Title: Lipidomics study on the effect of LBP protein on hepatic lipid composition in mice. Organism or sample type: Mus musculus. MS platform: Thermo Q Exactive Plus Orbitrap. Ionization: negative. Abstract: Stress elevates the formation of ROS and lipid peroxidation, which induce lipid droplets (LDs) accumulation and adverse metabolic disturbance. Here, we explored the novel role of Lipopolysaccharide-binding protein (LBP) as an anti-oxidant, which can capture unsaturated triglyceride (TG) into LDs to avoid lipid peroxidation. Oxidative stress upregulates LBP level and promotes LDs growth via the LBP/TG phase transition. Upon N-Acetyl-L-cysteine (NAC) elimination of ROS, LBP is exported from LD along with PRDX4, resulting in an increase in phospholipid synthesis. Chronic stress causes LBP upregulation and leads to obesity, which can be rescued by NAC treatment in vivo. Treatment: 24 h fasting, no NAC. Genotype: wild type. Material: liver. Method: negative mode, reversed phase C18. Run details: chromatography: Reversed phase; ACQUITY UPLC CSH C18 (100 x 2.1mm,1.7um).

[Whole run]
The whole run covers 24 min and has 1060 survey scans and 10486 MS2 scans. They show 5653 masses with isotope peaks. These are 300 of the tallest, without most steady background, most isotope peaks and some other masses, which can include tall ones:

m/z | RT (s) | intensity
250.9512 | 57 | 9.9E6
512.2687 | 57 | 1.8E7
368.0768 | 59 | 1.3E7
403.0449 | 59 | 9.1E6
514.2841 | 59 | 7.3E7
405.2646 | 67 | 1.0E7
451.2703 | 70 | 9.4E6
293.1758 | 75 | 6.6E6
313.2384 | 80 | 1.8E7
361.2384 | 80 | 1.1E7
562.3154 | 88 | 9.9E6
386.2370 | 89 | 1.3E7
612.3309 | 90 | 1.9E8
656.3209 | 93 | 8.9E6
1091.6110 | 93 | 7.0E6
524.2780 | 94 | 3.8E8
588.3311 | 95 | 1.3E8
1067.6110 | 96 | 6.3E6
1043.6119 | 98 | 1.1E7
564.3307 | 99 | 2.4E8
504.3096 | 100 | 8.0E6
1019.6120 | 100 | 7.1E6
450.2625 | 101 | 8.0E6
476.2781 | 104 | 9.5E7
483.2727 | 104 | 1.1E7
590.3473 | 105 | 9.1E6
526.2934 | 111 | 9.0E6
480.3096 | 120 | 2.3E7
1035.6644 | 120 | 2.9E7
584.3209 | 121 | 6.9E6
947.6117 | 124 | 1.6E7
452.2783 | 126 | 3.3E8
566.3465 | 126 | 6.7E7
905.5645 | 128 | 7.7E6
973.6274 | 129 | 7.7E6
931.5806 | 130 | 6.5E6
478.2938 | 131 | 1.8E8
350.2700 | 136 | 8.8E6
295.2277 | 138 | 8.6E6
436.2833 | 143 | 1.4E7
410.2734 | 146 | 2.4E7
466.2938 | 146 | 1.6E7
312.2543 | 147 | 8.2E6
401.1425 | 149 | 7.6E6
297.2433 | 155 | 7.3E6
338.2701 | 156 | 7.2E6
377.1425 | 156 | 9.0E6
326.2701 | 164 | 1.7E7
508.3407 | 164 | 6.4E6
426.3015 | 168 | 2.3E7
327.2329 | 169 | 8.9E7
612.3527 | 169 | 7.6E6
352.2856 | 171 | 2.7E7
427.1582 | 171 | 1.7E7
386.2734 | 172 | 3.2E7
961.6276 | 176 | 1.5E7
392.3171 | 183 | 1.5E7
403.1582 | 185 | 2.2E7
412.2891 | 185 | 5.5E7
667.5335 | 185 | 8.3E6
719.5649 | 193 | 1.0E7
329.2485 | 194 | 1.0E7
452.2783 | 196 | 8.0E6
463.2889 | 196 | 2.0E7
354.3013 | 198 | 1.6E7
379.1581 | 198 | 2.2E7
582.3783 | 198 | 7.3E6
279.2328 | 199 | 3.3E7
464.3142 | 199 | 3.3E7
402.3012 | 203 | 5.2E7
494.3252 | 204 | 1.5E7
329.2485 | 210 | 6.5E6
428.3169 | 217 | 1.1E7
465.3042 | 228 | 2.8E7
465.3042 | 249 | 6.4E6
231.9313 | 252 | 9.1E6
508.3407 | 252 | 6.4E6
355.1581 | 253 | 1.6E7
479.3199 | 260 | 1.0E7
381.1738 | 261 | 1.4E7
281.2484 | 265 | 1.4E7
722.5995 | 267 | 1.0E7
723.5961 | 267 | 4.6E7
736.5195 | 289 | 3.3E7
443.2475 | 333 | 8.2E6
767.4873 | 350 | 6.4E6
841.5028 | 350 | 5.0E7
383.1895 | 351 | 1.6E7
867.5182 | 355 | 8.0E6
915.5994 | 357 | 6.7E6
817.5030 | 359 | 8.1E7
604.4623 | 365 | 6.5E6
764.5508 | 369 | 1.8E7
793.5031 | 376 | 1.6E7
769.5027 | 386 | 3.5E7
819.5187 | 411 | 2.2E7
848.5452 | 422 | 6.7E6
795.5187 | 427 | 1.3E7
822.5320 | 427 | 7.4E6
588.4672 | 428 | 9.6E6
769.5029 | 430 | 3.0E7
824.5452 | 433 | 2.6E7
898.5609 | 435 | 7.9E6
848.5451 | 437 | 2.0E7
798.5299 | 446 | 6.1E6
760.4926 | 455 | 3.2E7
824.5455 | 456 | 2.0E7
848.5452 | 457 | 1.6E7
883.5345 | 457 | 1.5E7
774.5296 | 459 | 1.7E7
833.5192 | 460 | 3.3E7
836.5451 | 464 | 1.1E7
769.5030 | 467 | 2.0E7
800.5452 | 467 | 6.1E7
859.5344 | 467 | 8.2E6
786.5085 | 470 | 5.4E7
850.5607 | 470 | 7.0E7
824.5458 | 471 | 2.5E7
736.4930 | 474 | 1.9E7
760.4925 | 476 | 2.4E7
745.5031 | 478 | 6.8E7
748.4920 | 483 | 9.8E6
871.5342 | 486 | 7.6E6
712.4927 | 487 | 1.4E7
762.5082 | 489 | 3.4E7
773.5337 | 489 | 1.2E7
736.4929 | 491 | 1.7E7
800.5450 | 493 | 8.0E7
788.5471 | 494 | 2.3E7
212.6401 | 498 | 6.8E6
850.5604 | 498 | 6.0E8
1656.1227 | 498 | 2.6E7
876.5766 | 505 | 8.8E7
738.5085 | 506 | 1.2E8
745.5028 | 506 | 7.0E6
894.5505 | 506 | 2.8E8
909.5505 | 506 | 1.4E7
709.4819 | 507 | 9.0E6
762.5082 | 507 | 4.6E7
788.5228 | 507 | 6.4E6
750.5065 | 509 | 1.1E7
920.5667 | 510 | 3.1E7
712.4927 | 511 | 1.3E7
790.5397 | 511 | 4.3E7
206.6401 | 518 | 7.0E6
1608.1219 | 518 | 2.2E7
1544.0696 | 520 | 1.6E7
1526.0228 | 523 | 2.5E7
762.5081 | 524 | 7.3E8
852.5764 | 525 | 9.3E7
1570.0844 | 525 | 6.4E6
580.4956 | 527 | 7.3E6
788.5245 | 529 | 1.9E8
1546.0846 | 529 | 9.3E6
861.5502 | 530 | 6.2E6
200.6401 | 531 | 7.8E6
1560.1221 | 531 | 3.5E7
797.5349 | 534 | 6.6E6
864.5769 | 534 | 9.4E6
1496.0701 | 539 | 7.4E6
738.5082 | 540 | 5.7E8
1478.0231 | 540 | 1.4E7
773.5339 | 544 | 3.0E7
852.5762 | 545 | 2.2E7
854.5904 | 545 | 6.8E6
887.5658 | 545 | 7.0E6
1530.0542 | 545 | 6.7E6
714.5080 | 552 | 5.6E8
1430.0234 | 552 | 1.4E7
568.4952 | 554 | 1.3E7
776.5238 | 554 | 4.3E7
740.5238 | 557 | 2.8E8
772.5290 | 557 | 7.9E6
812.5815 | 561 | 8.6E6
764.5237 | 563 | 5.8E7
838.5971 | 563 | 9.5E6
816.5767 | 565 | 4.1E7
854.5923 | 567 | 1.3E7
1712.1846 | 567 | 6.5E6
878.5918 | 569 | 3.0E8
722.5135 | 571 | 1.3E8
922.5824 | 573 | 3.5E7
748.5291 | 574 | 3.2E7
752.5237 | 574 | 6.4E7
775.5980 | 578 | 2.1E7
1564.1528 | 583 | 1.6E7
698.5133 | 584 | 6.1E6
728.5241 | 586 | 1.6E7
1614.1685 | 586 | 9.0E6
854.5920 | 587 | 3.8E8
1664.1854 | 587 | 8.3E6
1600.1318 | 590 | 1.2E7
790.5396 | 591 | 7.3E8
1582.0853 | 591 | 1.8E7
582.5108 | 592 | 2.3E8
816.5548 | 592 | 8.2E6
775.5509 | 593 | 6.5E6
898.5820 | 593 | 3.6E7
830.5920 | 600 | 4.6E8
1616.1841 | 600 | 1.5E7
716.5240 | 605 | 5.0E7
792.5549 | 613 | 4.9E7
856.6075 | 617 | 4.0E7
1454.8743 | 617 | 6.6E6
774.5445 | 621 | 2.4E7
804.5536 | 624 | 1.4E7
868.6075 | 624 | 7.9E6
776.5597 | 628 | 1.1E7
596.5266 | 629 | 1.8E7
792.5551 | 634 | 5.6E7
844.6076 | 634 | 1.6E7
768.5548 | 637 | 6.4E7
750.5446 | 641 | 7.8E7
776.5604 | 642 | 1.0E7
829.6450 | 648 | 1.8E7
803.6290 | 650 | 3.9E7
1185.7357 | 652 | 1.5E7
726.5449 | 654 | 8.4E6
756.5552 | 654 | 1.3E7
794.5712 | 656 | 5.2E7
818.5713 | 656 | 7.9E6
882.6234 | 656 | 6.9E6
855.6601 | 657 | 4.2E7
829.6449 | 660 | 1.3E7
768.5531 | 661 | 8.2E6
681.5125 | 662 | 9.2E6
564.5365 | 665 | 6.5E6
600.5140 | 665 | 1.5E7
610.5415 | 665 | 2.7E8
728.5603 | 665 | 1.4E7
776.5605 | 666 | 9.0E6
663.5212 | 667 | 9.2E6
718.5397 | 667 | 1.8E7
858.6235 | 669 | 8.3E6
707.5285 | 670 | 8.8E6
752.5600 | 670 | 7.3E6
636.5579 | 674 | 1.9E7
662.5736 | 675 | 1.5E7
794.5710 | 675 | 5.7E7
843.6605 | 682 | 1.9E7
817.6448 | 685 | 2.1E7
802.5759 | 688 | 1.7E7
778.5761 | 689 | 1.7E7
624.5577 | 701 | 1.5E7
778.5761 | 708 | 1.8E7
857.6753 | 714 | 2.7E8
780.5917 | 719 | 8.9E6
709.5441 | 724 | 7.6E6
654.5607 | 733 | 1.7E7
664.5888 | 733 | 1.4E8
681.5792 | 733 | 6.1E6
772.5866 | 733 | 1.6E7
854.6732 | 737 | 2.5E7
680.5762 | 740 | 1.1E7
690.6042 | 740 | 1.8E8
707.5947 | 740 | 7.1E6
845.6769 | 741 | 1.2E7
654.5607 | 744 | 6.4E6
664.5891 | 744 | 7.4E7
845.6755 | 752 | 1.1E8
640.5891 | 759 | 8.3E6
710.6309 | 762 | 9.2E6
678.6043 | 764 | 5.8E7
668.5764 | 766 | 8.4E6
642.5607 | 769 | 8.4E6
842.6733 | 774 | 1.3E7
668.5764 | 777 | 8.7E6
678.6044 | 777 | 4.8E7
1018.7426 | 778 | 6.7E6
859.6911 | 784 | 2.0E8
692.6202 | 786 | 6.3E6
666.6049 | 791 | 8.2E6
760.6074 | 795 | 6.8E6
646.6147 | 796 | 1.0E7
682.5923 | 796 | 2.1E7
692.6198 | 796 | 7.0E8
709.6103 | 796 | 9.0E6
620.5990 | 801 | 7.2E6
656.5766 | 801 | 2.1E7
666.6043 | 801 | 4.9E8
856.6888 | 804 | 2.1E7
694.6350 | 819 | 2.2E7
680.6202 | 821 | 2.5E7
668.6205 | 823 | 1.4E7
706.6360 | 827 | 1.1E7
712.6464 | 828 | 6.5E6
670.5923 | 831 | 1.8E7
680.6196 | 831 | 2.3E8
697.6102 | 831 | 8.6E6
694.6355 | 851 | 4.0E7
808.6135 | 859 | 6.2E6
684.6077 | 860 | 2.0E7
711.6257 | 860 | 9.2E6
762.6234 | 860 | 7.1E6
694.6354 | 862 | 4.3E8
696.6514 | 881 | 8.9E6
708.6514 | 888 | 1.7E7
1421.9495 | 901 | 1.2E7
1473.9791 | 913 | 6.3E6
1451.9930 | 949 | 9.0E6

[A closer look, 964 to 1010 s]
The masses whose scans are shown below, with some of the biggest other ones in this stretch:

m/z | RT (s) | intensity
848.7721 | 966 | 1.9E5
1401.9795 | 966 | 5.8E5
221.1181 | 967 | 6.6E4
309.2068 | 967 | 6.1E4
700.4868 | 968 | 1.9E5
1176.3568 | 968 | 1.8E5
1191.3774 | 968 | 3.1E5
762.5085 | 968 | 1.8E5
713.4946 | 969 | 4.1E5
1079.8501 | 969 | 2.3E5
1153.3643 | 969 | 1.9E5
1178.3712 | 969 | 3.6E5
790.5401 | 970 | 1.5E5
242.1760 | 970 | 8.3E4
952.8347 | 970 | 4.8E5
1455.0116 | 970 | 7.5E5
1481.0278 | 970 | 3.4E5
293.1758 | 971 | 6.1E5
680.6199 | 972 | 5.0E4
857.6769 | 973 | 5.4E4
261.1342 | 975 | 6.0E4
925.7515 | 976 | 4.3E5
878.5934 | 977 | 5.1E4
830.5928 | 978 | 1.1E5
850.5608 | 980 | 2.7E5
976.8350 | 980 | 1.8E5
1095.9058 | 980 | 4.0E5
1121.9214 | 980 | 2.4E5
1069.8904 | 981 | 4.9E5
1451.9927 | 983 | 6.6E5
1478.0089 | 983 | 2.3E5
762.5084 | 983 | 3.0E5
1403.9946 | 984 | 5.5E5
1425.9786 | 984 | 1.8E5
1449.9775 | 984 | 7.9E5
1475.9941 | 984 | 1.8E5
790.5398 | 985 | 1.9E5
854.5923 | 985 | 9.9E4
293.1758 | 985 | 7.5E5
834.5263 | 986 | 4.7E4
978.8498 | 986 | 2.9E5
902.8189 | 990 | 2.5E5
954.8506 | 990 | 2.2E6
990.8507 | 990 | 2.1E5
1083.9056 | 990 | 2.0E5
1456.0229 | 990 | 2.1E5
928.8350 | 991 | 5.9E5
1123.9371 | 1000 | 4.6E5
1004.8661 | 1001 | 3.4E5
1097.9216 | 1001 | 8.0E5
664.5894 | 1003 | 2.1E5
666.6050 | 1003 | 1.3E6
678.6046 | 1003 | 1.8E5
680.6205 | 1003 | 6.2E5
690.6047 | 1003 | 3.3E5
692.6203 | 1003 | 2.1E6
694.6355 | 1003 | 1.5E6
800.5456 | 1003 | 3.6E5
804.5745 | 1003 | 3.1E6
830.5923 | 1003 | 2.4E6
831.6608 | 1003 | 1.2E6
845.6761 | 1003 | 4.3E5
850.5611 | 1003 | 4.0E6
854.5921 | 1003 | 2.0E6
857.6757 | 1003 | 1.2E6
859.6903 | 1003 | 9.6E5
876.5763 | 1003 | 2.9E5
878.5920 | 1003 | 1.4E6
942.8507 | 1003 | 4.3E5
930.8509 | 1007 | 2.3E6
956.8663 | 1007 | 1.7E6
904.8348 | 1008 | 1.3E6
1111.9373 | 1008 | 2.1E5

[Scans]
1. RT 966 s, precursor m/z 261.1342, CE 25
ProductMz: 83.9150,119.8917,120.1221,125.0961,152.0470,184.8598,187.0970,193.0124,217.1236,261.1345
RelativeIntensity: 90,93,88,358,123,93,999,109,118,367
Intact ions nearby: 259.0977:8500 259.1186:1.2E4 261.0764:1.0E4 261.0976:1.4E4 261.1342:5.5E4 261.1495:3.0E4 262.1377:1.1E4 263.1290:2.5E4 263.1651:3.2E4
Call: Tentative composition C12H21O6-.
Peaks:
- 125.0961 = C8H13O-
- 187.0970 = C9H15O4- (loss of C3H6O2)
- 261.1345 = C12H21O6- (precursor)

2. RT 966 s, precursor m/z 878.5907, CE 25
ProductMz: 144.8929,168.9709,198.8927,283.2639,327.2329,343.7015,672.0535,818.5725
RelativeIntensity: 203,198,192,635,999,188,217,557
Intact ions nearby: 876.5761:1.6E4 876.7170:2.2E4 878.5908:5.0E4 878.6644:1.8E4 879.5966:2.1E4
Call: PC 18:0_22:6, C48H84NO8P, [M+HCOO]-; phosphatidylcholine by its class-specific fragments. Double-bond positions are not determined.
Peaks:
- 283.2639 = C18H35O2-
- 327.2329 = C22H31O2-

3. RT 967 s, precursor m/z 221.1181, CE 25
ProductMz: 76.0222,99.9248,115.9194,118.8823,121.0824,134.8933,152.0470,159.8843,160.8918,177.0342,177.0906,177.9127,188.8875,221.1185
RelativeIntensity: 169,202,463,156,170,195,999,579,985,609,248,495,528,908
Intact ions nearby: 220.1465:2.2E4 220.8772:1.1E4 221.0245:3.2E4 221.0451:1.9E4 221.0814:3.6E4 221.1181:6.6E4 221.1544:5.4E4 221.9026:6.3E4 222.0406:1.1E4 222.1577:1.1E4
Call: Tentative composition C13H17O3-. The spectrum may be mixed.

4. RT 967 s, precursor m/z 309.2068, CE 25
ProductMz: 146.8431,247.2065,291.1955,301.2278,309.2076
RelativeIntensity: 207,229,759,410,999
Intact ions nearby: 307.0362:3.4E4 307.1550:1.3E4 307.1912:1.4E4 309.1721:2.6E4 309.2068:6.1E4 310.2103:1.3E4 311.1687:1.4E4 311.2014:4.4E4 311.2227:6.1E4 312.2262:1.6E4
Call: Tentative composition C18H29O4-. Likely class: Fatty Acyls.
Peaks:
- 247.2065 = C17H27O- (loss of CH2O3)
- 291.1955 = C18H27O3- (loss of H2O)
- 309.2076 = C18H29O4- (precursor)

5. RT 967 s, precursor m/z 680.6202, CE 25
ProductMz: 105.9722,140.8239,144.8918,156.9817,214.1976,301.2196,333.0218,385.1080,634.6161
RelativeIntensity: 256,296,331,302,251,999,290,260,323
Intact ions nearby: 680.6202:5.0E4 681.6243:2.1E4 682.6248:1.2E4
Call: Tentative composition C42H82NO5-. Much of the strong signal is not assigned to this ion.

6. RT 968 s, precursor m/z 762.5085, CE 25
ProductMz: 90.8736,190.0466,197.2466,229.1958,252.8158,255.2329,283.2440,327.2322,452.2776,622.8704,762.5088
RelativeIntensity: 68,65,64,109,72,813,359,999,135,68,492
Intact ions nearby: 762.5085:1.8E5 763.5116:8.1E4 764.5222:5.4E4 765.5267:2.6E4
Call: [M-H]- of PE 38:6, C43H74NO8P.
Peaks:
- 229.1958 = C17H25-
- 255.2329 = C16H31O2-
- 327.2322 = C22H31O2-
- 452.2776 = C21H43NO7P-
- 762.5088 = C43H73NO8P- (precursor)

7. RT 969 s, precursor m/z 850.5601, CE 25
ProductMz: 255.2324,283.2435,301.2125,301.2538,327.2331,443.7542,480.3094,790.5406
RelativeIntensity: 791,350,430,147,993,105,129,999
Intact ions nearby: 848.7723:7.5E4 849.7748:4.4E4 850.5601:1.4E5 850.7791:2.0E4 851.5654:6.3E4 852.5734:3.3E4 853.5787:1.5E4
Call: Lipid: PC 16:0_22:6 (C46H80NO8P, [M+HCOO]-).
Peaks:
- 255.2324 = C16H31O2-
- 283.2435 = C21H31-
- 301.2538 = C21H33O-
- 327.2331 = C22H31O2-
- 480.3094 = C23H47NO7P-
- 790.5406 = C45H77NO8P- (loss of C2H4O2)

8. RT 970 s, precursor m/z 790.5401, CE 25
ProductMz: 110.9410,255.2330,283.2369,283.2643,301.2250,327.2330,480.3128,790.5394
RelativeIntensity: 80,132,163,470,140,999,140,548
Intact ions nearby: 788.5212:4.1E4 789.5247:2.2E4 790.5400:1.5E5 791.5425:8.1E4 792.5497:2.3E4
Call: Ion C45H77NO8P-, likely [M-H]- of C45H78NO8P; structure open.
Peaks:
- 255.2330 = C16H31O2-
- 283.2643 = C18H35O2-
- 327.2330 = C22H31O2-
- 480.3128 = C30H42NO4-
- 790.5394 = C45H77NO8P- (precursor)

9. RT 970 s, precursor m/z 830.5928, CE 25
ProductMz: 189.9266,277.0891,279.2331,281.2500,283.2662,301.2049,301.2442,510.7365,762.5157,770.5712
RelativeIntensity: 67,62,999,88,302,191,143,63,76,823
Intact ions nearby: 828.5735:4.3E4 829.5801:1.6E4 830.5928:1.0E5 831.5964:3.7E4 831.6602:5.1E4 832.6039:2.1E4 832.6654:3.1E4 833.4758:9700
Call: Ion C45H85NO10P-, likely [M+HCOO]- of C44H84NO8P; structure open.
Peaks:
- 279.2331 = C18H31O2-
- 301.2049 = C19H27NO2-•
- 770.5712 = C43H81NO8P- (loss of C2H4O2)

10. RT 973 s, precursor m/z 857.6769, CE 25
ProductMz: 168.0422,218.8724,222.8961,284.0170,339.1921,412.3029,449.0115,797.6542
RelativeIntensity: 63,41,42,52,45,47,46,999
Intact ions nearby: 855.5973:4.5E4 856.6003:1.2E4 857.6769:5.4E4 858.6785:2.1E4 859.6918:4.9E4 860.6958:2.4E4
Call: [M+HCOO]- of SM 42:2;O2, C47H93N2O6P (rule-based lipid annotation).
Peaks:
- 168.0422 = C4H11NO4P-
- 339.1921 = C17H27N2O5-
- 797.6542 = C46H90N2O6P- (loss of C2H4O2)

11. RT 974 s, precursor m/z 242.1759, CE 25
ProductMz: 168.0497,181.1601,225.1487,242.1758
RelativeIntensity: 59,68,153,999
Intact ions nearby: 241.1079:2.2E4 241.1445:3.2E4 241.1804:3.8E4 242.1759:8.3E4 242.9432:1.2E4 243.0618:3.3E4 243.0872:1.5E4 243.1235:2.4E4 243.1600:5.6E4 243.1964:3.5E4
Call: Ion C13H24NO3-, likely [M-H]- of C13H25NO3; structure open.
Peaks:
- 181.1601 = C12H21O- (loss of CH3NO2)
- 225.1487 = C13H21O3- (loss of NH3)
- 242.1758 = C13H24NO3- (precursor)

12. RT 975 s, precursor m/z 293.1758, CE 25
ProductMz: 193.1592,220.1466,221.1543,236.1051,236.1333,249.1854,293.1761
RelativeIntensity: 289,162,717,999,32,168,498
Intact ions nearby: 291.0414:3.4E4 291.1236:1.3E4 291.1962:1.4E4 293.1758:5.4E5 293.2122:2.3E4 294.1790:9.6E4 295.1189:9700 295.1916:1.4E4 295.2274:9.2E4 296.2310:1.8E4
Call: Ion formula C17H25O4-; adduct and structure open.
Peaks:
- 193.1592 = C13H21O-
- 220.1466 = C14H20O2-•
- 221.1543 = C14H21O2- (loss of C3H4O2)
- 236.1051 = C13H16O4-•
- 249.1854 = C16H25O2- (loss of CO2)
- 293.1761 = C17H25O4- (precursor)

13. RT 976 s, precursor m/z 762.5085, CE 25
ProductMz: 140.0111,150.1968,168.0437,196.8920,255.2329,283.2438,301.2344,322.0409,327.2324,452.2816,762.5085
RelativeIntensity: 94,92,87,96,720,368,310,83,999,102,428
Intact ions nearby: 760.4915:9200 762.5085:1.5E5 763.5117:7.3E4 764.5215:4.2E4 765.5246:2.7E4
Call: PE 16:0_22:6, C43H74NO8P, [M-H]-; phosphatidylethanolamine by its class-specific fragments. Chain lengths come from the fragments; sn-positions and double-bond positions are open.
Peaks:
- 140.0111 = C2H7NO4P-
- 168.0437 = C4H11NO4P-
- 255.2329 = C16H31O2-
- 283.2438 = C21H31-
- 327.2324 = C22H31O2-
- 762.5085 = C43H73NO8P- (precursor)

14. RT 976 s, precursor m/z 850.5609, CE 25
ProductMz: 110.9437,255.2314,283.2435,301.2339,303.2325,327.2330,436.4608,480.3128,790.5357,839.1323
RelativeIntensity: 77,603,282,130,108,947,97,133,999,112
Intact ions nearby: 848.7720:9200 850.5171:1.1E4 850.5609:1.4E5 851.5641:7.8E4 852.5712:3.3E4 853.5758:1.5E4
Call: Fragments are those of a phosphatidylcholine. Mass fits PC 16:0_22:6, C46H80NO8P, as [M+HCOO]-.
Peaks:
- 283.2435 = C21H31-
- 303.2325 = C20H31O2-
- 327.2330 = C22H31O2-
- 480.3128 = C30H42NO4-

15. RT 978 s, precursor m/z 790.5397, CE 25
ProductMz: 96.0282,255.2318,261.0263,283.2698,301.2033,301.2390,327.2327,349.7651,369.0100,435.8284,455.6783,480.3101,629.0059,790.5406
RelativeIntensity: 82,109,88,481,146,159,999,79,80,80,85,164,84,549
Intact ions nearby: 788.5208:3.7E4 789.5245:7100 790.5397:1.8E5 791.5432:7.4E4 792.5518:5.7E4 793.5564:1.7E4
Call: Ion C45H77NO8P-, likely [M-H]- of C45H78NO8P; structure open.
Peaks:
- 255.2318 = C16H31O2-
- 301.2390 = C17H33O4-
- 327.2327 = C22H31O2-
- 790.5406 = C45H77NO8P- (precursor)

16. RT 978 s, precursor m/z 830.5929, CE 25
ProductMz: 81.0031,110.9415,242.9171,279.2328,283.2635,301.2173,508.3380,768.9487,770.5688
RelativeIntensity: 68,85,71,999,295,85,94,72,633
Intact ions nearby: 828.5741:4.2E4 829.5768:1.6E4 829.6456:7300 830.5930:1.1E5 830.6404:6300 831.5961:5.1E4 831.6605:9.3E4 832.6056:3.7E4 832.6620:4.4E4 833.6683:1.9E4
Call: Lipid: PC 18:0_18:2 (C44H84NO8P, [M+HCOO]-).
Peaks:
- 279.2328 = C18H31O2-
- 283.2635 = C18H35O2-
- 301.2173 = C20H29O2-
- 770.5688 = C43H81NO8P- (loss of C2H4O2)

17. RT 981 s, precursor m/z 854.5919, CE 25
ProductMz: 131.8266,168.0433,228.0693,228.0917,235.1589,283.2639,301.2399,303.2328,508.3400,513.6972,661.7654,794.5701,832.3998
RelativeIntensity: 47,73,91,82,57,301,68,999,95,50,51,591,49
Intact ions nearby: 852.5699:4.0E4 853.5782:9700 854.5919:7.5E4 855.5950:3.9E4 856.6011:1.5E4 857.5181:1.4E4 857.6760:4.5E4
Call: Lipid: PC 18:0_20:4 (C46H84NO8P, [M+HCOO]-).
Peaks:
- 168.0433 = C4H11NO4P-
- 283.2639 = C18H35O2-
- 303.2328 = C20H31O2-
- 508.3400 = C25H51NO7P-
- 794.5701 = C45H81NO8P- (loss of C2H4O2)

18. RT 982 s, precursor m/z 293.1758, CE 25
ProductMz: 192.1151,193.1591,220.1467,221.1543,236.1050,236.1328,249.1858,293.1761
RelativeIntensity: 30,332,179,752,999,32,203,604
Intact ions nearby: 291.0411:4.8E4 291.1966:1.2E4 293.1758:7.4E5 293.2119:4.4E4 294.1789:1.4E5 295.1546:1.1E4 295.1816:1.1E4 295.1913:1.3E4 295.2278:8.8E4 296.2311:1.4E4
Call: Formula only (level 4): ion C17H25O4-; adduct uncertain.
Peaks:
- 193.1591 = C13H21O-
- 220.1467 = C14H20O2-•
- 221.1543 = C14H21O2- (loss of C3H4O2)
- 236.1050 = C13H16O4-•
- 249.1858 = C16H25O2- (loss of CO2)
- 293.1761 = C17H25O4- (precursor)

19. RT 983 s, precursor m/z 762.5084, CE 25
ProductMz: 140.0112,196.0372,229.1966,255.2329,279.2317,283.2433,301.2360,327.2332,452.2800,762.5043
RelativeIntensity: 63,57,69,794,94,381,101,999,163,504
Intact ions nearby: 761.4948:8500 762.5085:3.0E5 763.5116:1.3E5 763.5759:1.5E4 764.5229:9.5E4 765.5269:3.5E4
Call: Lipid: PE 16:0_22:6 (C43H74NO8P, [M-H]-).
Peaks:
- 140.0112 = C2H7NO4P-
- 196.0372 = C5H11NO5P-
- 229.1966 = C17H25-
- 255.2329 = C16H31O2-
- 283.2433 = C21H31-
- 327.2332 = C22H31O2-
- 452.2800 = C28H38NO4-
- 762.5043 = C43H73NO8P- (precursor)

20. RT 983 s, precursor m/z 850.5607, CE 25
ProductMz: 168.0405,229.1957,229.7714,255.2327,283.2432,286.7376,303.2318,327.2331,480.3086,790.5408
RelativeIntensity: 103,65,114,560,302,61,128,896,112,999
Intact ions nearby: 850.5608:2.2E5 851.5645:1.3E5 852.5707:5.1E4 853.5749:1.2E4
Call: Lipid: PC 16:0_22:6 (C46H80NO8P, [M+HCOO]-). Double-bond positions are not determined.
Peaks:
- 229.1957 = C17H25-
- 255.2327 = C16H31O2-
- 283.2432 = C21H31-
- 303.2318 = C20H31O2-
- 327.2331 = C22H31O2-
- 480.3086 = C23H47NO7P-
- 790.5408 = C45H77NO8P- (loss of C2H4O2)

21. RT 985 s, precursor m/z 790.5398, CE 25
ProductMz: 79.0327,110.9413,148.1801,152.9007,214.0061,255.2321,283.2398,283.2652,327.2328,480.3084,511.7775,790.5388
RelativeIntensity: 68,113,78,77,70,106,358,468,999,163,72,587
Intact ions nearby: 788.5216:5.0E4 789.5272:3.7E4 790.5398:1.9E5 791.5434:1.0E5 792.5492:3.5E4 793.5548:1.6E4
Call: Ion C45H77NO8P-, likely [M-H]- of C45H78NO8P; structure open.
Peaks:
- 255.2321 = C16H31O2-
- 327.2328 = C22H31O2-
- 480.3084 = C23H47NO7P-
- 790.5388 = C45H77NO8P- (precursor)

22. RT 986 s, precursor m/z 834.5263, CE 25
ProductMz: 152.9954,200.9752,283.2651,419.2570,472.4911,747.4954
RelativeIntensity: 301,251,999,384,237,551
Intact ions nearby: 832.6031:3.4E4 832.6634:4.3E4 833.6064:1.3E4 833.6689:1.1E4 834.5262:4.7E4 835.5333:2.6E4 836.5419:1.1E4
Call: Ion formula C46H77NO10P-; adduct and structure open. Likely class: Glycerophospholipids.
Peaks:
- 152.9954 = C3H6O5P-
- 419.2570 = C21H40O6P-
- 747.4954 = C43H72O8P- (loss of C3H5NO2)

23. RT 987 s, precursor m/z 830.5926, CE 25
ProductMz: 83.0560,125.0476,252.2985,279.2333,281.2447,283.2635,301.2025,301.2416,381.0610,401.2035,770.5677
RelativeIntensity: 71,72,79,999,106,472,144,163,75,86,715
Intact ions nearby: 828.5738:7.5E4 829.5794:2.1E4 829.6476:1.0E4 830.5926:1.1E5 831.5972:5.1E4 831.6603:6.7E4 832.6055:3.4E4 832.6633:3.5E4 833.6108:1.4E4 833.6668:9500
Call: The fragments point to phosphatidylcholine: PC 18:0_18:2, C44H84NO8P, [M+HCOO]-.
Peaks:
- 279.2333 = C18H31O2-
- 283.2635 = C18H35O2-
- 301.2025 = C16H29O5-
- 301.2416 = C20H31NO-•
- 770.5677 = C43H81NO8P- (loss of C2H4O2)

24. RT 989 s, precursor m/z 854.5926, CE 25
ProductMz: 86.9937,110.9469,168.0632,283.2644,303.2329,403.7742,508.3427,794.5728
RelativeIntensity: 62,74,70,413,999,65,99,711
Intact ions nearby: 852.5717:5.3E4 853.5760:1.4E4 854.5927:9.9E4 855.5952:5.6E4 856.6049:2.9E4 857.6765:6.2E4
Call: PC 18:0_20:4, C46H84NO8P, [M+HCOO]-; phosphatidylcholine by its class-specific fragments. Chain lengths come from the fragments; sn-positions and double-bond positions are open.
Peaks:
- 283.2644 = C18H35O2-
- 303.2329 = C20H31O2-

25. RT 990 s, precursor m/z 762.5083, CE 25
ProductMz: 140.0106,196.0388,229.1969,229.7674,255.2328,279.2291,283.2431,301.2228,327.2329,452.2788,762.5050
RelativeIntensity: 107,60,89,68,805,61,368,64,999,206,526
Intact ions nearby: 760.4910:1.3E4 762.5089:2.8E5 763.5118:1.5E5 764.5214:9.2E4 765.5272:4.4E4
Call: Fragments are those of a phosphatidylethanolamine. Mass fits PE 16:0_22:6, C43H74NO8P, as [M-H]-. Chain lengths come from the fragments; sn-positions and double-bond positions are open.
Peaks:
- 140.0106 = C6H4O4-•
- 196.0388 = C5H11NO5P-
- 229.1969 = C17H25-
- 255.2328 = C16H31O2-
- 283.2431 = C21H31-
- 327.2329 = C22H31O2-
- 452.2788 = C21H43NO7P-
- 762.5050 = C43H73NO8P- (precursor)

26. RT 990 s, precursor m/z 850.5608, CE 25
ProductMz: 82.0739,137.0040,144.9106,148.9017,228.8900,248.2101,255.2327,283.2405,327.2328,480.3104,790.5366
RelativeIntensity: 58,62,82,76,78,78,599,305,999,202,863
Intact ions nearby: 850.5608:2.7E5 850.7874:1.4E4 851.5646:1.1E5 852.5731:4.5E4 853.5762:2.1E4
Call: PC 16:0_22:6, C46H80NO8P, [M+HCOO]-; phosphatidylcholine by its class-specific fragments.
Peaks:
- 255.2327 = C16H31O2-
- 327.2328 = C22H31O2-
- 790.5366 = C45H77NO8P- (loss of C2H4O2)

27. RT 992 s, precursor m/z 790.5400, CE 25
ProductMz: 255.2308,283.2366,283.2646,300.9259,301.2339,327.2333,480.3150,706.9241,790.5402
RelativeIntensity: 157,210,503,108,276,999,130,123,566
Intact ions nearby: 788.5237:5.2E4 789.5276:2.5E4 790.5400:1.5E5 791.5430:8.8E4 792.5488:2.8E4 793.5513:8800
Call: Ion C45H77NO8P-, likely [M-H]- of C45H78NO8P; structure open.
Peaks:
- 283.2646 = C18H35O2-
- 327.2333 = C22H31O2-
- 790.5402 = C45H77NO8P- (precursor)

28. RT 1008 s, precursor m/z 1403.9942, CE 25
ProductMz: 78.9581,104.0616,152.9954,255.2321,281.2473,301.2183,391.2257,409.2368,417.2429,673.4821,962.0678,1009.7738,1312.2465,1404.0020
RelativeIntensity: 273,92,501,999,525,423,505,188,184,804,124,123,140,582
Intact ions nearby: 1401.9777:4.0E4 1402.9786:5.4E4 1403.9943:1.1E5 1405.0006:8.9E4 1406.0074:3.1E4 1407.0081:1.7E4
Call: Tentative composition C77H145O17P2-. This scan alone may not settle the call.
Peaks:
- 78.9581 = O3P-
- 152.9954 = C3H6O5P-
- 255.2321 = C16H31O2-
- 391.2257 = C19H36O6P-
- 417.2429 = C28H33O3-
- 1404.0020 = C77H145O17P2- (precursor)

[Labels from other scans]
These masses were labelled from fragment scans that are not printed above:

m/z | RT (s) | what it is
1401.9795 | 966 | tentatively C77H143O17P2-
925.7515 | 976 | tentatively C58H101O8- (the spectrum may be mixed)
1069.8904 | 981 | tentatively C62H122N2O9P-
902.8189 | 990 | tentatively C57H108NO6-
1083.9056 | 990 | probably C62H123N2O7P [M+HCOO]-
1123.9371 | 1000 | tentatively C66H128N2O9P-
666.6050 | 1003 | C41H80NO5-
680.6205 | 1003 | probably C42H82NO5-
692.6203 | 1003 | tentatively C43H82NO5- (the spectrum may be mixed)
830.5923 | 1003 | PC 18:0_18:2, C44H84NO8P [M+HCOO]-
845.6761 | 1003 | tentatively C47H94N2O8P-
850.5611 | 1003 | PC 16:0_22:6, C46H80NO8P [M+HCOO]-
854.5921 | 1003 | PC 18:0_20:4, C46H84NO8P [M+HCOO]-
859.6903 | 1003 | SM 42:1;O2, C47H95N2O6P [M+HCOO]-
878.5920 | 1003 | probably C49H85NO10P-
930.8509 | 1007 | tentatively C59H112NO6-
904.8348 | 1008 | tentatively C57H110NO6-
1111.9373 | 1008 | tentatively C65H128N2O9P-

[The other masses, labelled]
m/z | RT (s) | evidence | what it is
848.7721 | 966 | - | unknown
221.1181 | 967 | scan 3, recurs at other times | tentatively C13H17O3- (the spectrum may be mixed) (perhaps background, or a peak's tail)
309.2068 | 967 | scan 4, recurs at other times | tentatively C18H29O4- (perhaps background, or a peak's tail)
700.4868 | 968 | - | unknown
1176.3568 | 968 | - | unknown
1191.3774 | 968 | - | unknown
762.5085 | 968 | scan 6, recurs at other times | PE 38:6, C43H74NO8P [M-H]- (perhaps background, or a peak's tail)
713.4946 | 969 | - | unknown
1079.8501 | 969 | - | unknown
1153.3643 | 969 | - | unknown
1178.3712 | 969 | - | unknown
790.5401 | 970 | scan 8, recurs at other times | probably C45H78NO8P [M-H]- (perhaps background, or a peak's tail)
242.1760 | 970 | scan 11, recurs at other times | probably C13H25NO3 [M-H]- (perhaps background, or a peak's tail)
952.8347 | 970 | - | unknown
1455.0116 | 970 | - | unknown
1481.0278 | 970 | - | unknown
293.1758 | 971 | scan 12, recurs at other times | C17H25O4- (perhaps background, or a peak's tail)
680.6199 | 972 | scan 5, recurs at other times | tentatively C42H82NO5- (the spectrum may be mixed) (perhaps background, or a peak's tail)
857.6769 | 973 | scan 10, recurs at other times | SM 42:2;O2, C47H93N2O6P [M+HCOO]- (perhaps background, or a peak's tail)
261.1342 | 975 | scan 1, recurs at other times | tentatively C12H21O6- (perhaps background, or a peak's tail)
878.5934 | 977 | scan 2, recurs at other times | PC 18:0_22:6, C48H84NO8P [M+HCOO]- (perhaps background, or a peak's tail)
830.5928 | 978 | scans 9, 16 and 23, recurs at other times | PC 18:0_18:2, C44H84NO8P [M+HCOO]- (perhaps background, or a peak's tail)
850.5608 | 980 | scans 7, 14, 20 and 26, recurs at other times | PC 16:0_22:6, C46H80NO8P [M+HCOO]- (perhaps background, or a peak's tail)
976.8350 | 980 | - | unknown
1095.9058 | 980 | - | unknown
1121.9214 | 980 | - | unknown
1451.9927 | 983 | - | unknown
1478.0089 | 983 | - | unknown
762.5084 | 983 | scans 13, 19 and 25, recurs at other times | PE 16:0_22:6, C43H74NO8P [M-H]- (perhaps background, or a peak's tail)
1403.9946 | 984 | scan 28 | tentatively C77H145O17P2-
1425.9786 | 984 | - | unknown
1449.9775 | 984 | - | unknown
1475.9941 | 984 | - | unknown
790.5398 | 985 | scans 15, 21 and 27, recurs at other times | probably C45H78NO8P [M-H]- (perhaps background, or a peak's tail)
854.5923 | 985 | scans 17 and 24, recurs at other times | PC 18:0_20:4, C46H84NO8P [M+HCOO]- (perhaps background, or a peak's tail)
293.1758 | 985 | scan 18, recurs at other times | C17H25O4- (perhaps background, or a peak's tail)
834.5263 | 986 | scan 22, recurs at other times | C46H77NO10P- (perhaps background, or a peak's tail)
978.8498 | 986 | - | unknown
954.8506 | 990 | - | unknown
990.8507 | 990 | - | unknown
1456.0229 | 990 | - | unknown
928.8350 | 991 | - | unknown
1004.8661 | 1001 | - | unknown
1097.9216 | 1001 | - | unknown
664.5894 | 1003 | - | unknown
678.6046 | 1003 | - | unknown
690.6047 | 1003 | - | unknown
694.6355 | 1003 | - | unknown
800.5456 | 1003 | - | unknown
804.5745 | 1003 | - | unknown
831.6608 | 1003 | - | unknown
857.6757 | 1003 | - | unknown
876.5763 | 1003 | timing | probably [M-H+HCOONa]- of the molecule that gives 854.5921 (PC 18:0_20:4)
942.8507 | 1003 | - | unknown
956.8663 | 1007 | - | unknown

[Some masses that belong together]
- At 1003 s, 2 masses probably come from one molecule, PC 18:0_20:4 (C46H84NO8P): 854.5921 [M+HCOO]- and 876.5763 [M-H+HCOONa]-.